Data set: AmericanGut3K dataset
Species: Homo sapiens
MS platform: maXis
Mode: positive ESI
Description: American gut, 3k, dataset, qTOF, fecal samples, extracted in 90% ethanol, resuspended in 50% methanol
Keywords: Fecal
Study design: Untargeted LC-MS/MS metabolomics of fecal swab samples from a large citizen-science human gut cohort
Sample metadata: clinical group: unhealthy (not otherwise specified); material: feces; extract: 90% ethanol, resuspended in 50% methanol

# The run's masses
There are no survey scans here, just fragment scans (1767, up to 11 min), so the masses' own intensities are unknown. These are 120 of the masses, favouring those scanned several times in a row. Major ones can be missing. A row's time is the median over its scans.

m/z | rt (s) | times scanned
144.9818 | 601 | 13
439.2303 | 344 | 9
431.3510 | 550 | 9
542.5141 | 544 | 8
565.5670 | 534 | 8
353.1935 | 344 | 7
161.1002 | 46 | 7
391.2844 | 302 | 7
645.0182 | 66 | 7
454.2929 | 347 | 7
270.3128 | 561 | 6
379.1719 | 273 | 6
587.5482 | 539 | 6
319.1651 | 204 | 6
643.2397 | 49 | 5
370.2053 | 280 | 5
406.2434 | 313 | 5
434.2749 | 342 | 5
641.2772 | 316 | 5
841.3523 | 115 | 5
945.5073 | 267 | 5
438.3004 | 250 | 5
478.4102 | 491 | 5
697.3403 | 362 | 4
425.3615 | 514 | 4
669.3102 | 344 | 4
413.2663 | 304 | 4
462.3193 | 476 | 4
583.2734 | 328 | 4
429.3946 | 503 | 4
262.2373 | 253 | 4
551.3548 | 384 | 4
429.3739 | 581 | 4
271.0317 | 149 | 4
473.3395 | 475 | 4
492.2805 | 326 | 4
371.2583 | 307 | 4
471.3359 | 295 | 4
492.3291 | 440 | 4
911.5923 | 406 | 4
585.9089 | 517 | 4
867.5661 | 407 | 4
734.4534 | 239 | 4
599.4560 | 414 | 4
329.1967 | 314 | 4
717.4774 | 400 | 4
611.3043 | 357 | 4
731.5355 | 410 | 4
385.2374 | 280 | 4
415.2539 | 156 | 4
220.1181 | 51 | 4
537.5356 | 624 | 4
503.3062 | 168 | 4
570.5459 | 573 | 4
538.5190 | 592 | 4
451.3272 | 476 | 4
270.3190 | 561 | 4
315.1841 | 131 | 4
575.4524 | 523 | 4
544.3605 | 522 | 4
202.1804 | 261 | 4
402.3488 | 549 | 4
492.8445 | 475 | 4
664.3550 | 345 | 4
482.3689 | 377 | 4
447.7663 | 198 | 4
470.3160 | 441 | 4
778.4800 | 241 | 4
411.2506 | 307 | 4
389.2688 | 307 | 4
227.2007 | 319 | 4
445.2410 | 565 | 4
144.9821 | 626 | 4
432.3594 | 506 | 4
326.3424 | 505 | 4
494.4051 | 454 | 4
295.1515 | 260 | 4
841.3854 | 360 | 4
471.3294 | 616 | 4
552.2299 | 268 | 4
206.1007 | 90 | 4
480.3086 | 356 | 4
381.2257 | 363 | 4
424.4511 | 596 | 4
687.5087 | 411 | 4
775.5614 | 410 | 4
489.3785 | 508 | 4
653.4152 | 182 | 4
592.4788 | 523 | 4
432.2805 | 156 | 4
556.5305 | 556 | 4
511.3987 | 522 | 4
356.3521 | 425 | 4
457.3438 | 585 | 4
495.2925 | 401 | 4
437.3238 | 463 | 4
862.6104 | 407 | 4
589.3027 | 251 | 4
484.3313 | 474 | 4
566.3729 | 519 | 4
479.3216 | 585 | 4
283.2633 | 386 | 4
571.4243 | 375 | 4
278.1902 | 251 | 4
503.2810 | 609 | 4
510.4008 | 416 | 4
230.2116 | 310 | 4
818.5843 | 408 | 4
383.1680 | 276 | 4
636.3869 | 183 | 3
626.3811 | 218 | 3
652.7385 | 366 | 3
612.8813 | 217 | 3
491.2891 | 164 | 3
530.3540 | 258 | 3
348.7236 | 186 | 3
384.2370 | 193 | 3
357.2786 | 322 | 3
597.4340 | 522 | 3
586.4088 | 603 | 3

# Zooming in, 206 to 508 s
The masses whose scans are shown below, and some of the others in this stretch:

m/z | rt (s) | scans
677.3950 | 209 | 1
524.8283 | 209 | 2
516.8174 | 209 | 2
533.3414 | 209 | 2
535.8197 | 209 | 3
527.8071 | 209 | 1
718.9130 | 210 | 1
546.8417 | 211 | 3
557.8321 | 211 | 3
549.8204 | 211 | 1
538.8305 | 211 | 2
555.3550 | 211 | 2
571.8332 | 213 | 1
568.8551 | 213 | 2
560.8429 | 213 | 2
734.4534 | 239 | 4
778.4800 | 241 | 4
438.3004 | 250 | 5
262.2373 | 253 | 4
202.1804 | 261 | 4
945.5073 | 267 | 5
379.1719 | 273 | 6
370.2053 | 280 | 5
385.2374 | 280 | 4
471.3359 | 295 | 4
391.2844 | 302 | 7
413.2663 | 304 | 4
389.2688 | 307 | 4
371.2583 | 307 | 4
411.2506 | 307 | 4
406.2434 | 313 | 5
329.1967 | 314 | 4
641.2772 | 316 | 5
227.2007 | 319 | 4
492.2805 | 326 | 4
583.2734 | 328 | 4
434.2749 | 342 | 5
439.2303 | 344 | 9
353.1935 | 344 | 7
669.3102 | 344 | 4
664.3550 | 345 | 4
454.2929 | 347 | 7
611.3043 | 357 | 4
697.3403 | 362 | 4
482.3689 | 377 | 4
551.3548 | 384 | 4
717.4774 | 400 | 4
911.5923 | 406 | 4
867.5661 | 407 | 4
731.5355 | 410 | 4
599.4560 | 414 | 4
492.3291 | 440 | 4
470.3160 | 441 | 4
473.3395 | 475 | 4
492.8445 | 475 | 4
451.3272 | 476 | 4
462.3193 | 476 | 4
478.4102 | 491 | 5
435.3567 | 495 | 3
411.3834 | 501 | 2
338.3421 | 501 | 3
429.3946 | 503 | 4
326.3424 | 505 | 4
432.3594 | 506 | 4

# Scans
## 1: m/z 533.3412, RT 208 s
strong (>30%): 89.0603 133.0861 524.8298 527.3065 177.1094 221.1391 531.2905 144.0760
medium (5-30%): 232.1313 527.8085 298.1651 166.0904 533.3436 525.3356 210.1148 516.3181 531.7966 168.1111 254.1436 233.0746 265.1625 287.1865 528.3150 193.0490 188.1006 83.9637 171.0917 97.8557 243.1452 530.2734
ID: By mass alone: 144.0760 C5H10N3O2+, 133.0861 C6H13O3+, 89.0603 C4H9O2+. No formula scored well. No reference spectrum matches.

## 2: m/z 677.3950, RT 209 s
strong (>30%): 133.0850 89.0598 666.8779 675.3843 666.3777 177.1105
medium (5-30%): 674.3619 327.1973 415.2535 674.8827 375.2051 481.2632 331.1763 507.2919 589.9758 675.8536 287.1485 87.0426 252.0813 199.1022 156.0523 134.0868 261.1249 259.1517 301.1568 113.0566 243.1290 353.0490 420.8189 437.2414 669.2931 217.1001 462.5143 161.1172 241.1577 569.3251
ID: Ion formula probably C30H61O16+. A better scan would help confirm this.

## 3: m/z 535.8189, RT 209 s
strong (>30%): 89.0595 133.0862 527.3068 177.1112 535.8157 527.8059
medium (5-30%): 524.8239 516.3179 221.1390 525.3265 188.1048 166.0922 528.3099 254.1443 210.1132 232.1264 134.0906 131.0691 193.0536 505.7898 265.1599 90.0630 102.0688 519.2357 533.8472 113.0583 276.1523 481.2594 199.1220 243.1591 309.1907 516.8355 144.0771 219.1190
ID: By mass alone: 133.0862 C6H13O3+, 89.0595 C4H9O2+. No formula scored well. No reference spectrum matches.

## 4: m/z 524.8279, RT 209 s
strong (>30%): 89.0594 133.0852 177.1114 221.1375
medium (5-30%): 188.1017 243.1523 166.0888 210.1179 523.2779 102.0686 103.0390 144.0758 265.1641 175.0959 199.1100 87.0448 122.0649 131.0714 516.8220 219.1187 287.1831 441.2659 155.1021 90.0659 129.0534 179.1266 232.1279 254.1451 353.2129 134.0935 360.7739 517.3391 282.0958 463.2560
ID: By mass alone: 144.0758 C5H10N3O2+, 103.0390 C4H7O3+, 89.0594 C4H9O2+, 87.0448 C4H7O2+. No formula scored well. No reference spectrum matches.

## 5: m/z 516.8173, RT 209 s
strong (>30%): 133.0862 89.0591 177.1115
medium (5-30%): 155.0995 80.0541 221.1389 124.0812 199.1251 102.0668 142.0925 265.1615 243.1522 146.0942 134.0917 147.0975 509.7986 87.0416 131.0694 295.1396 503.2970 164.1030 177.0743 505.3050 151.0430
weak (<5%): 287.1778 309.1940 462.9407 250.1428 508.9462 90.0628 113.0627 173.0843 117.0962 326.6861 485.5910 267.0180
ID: By mass alone: 133.0862 C6H13O3+, 89.0591 C4H9O2+. No formula scored well. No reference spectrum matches.

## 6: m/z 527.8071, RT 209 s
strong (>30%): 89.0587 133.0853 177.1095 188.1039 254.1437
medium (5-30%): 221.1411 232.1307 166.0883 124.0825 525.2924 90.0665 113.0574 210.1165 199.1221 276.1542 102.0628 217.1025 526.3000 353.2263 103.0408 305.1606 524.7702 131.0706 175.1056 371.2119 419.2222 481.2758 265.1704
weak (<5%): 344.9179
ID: By mass alone: 131.0706 C6H11O3+, 89.0587 C4H9O2+. No formula scored well. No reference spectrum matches.

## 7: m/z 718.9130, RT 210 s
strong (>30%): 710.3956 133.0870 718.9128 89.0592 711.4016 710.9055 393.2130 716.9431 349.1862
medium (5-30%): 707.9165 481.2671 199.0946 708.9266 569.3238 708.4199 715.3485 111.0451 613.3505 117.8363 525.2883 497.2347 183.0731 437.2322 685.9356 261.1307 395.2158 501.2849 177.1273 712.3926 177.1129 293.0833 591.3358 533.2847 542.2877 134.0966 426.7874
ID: By mass alone: 134.0966 C9H12N+, 89.0592 C4H9O2+. No formula scored well. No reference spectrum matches.

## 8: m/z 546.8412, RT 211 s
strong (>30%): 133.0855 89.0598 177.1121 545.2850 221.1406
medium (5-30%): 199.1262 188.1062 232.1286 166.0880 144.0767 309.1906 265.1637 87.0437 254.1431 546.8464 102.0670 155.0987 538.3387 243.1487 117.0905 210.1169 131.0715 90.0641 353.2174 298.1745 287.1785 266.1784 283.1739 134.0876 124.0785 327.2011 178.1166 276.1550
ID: By mass alone: 89.0598 C4H9O2+, 87.0437 C4H7O2+. No formula scored well. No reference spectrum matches.

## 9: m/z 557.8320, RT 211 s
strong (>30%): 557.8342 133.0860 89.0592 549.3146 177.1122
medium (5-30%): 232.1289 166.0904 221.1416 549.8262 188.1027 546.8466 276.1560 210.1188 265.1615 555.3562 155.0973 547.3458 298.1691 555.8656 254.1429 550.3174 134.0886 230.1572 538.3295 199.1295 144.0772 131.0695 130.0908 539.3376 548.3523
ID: By mass alone: 133.0860 C6H13O3+, 89.0592 C4H9O2+. No formula scored well. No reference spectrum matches.

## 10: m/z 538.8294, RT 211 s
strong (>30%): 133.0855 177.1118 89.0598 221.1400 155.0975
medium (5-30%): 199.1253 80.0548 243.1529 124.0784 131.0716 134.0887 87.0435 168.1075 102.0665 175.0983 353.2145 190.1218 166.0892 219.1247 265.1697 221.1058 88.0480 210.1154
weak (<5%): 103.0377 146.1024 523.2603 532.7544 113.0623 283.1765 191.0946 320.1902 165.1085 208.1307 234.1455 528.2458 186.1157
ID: By mass alone: 89.0598 C4H9O2+, 87.0435 C4H7O2+. No formula scored well. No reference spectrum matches.

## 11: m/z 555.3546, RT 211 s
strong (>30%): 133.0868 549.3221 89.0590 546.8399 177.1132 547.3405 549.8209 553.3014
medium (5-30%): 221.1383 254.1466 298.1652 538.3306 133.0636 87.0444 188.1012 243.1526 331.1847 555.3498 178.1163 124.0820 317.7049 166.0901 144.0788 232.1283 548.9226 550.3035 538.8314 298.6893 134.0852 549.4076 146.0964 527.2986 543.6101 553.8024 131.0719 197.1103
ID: Ion formula probably C30H51O9+. A better scan would help confirm this. Some main peaks are unassigned, so the spectrum may be mixed.

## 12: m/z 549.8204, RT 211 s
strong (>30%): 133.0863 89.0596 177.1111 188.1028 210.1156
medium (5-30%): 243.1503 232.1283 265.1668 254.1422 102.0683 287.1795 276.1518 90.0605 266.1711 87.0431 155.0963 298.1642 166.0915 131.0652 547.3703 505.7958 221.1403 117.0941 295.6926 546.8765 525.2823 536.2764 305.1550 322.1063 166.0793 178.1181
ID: By mass alone: 133.0863 C6H13O3+, 89.0596 C4H9O2+, 87.0431 C4H7O2+. No formula scored well. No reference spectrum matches.

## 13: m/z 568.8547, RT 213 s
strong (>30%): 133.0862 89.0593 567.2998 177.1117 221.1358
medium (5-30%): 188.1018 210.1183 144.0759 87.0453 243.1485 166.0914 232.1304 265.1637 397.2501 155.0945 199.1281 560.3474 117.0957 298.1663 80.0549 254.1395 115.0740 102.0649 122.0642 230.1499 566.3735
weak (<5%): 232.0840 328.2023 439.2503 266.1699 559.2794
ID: By mass alone: 144.0759 C5H10N3O2+, 133.0862 C6H13O3+, 89.0593 C4H9O2+. No formula scored well. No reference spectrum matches.

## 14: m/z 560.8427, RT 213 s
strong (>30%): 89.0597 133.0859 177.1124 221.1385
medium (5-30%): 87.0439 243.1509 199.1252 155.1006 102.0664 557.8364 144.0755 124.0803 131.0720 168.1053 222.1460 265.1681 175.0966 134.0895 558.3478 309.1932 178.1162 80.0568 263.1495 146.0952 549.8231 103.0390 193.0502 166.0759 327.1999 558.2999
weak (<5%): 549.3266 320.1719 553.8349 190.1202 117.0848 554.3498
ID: By mass alone: 144.0755 C5H10N3O2+, 133.0859 C6H13O3+, 103.0390 C4H7O3+, 89.0597 C4H9O2+, 87.0439 C4H7O2+. No formula scored well. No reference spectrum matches.

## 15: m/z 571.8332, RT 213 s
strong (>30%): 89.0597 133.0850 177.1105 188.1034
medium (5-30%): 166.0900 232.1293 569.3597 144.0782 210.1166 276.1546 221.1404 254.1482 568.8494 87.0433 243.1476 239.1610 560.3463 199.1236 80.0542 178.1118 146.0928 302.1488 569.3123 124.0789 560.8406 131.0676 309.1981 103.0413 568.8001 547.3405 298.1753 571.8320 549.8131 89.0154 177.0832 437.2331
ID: By mass alone: 89.0597 C4H9O2+, 87.0433 C4H7O2+. No formula scored well. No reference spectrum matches.

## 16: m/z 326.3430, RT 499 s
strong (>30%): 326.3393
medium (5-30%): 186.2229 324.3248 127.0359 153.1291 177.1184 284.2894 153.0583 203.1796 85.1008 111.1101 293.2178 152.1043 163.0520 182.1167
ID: Ion formula C21H44NO+; adduct and structure open. A better scan would help confirm this.

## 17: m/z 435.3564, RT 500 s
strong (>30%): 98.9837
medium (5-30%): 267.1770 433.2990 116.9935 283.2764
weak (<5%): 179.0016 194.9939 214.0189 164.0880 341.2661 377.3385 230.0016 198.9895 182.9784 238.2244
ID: Tentatively Tris(2-ethylhexyl)phosphate, CCCCC(CC)COP(=O)(OCC(CC)CCCC)OCC(CC)CCCC (C24H51O4P, [M+H]+). A better scan would help confirm this. Estimated probability 0.51.
Ranked candidates for C24H51O4P [M+H]+:
Tris(2-ethylhexyl)phosphate, CCCCC(CC)COP(=O)(OCC(CC)CCCC)OCC(CC)CCCC, p=51%
didodecyl hydrogen phosphate, CCCCCCCCCCCCOP(=O)(O)OCCCCCCCCCCCC, p=4%
not listed, p=45%
Assigned peaks:
98.9837 H4O4P+

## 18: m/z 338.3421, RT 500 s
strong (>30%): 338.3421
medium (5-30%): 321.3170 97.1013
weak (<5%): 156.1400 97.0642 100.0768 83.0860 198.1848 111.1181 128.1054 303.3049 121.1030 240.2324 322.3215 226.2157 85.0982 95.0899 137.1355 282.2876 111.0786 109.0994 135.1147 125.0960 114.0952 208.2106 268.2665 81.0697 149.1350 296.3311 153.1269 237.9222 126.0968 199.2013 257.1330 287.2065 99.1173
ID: Ion formula C22H44NO+; adduct and structure open. A better scan would help confirm this.

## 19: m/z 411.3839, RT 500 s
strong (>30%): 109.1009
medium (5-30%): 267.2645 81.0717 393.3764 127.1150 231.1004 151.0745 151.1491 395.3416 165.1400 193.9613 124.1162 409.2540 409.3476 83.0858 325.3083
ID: Likely formula C26H50O3 ([M+H]+, ion C26H51O3+). A better scan would help confirm this. Estimated probability 0.72.
Assigned peaks:
325.3083 C21H41O2+ loss of C5H10O
109.1009 C8H13+
83.0858 C6H11+

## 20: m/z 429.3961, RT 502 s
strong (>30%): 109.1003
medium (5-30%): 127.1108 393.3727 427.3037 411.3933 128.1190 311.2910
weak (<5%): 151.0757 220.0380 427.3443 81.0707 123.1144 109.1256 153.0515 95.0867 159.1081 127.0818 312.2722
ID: Ion formula C26H53O4+; adduct and structure open. A better scan would help confirm this. Estimated probability 0.91.
Assigned peaks:
393.3727 C26H49O2+ loss of 2 H2O
127.1108 C8H15O+
109.1003 C8H13+

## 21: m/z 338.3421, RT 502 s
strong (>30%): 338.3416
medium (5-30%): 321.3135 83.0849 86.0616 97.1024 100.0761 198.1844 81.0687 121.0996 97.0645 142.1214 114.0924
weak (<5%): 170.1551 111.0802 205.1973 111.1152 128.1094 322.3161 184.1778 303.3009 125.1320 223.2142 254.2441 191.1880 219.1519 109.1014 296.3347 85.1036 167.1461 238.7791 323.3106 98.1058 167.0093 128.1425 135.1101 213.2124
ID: Ion formula C22H44NO+; adduct and structure open. A better scan would help confirm this.

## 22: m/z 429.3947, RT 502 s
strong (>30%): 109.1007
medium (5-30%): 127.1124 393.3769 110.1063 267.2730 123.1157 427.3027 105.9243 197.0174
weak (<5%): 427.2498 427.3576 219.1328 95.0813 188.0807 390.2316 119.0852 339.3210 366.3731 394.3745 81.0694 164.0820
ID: Ion formula C26H53O4+; adduct and structure open. A better scan would help confirm this. Estimated probability 0.91.
Assigned peaks:
127.1124 C8H15O+
123.1157 C9H15+
109.1007 C8H13+

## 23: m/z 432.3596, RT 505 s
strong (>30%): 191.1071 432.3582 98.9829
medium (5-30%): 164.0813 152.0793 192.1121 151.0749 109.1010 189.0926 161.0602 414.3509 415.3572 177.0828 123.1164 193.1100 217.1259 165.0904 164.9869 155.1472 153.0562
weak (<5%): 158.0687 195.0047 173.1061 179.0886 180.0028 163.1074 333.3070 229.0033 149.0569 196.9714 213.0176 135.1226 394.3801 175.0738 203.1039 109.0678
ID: By mass alone: 123.1164 C9H15+, 109.1010 C8H13+. No formula scored well. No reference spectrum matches.

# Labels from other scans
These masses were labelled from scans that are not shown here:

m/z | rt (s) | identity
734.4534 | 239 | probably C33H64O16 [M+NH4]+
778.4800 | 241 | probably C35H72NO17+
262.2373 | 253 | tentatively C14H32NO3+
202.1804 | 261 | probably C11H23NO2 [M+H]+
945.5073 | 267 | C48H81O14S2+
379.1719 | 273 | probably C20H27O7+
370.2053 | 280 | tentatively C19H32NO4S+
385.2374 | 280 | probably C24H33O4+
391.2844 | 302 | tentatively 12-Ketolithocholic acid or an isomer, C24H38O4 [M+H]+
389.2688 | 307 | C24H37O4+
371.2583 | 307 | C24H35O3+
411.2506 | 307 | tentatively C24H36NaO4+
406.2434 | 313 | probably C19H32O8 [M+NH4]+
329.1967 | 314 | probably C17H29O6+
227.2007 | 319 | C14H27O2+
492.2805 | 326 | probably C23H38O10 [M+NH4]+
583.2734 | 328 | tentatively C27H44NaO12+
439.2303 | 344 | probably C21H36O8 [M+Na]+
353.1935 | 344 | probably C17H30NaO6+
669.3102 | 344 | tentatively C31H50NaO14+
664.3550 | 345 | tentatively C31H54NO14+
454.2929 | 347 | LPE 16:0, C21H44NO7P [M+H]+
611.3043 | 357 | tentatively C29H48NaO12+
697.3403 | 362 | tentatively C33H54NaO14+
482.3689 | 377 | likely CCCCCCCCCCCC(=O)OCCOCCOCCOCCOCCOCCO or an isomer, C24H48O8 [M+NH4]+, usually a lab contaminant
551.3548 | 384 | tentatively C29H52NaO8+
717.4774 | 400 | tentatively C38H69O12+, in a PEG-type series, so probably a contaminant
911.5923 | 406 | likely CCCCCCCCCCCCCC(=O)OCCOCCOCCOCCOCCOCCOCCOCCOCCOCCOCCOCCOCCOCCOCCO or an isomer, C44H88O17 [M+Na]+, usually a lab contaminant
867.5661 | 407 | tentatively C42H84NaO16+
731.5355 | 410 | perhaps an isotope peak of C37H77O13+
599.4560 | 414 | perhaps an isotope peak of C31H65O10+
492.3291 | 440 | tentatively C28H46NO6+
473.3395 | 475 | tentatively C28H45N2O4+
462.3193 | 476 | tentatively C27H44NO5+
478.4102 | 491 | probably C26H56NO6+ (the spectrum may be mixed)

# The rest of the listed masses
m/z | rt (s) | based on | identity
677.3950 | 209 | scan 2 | tentatively C30H61O16+, in a PEG-type series, so probably a contaminant
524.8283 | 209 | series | likely a PEG-type polymer or detergent, one of a series 44.026 Da apart in neutral mass
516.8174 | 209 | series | likely a PEG-type polymer or detergent, one of a series 44.026 Da apart in neutral mass
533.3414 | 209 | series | likely a PEG-type polymer or detergent, one of a series 44.026 Da apart in neutral mass
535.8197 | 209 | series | likely a PEG-type polymer or detergent, one of a series 44.026 Da apart in neutral mass
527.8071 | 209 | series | likely a PEG-type polymer or detergent, one of a series 44.026 Da apart in neutral mass
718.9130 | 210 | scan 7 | no label
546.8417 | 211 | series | likely a PEG-type polymer or detergent, one of a series 44.026 Da apart in neutral mass
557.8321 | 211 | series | likely a PEG-type polymer or detergent, one of a series 44.026 Da apart in neutral mass
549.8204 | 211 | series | likely a PEG-type polymer or detergent, one of a series 44.026 Da apart in neutral mass
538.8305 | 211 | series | likely a PEG-type polymer or detergent, one of a series 44.026 Da apart in neutral mass
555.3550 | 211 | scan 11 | tentatively C30H51O9+ (the spectrum may be mixed), in a PEG-type series, so probably a contaminant
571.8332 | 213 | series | likely a PEG-type polymer or detergent, one of a series 44.026 Da apart in neutral mass
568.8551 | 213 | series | likely a PEG-type polymer or detergent, one of a series 44.026 Da apart in neutral mass
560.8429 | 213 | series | likely a PEG-type polymer or detergent, one of a series 44.026 Da apart in neutral mass
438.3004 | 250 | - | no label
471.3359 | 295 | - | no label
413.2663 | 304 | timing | probably [M+Na]+ of the molecule that gives 391.2844 (tentatively 12-Ketolithocholic acid or an isomer)
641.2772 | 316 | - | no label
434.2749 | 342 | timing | probably [M+NH4]+ of the molecule that gives 439.2303 (C21H36O8)
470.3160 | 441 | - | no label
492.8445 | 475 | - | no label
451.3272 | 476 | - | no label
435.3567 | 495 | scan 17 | tentatively Tris(2-ethylhexyl)phosphate, C24H51O4P [M+H]+, usually a lab contaminant
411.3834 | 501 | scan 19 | probably C26H50O3 [M+H]+
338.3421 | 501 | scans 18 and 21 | probably C22H44NO+
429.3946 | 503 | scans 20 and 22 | probably C26H53O4+
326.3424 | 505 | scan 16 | probably C21H44NO+
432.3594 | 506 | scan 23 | no label

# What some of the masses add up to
- At 302 s, 2 masses probably come from one molecule, tentatively 12-Ketolithocholic acid or an isomer (C24H38O4): 391.2844 [M+H]+ and 413.2663 [M+Na]+.
- At 344 s, 2 masses probably come from one molecule, C21H36O8: 439.2303 [M+Na]+ and 434.2749 [M+NH4]+.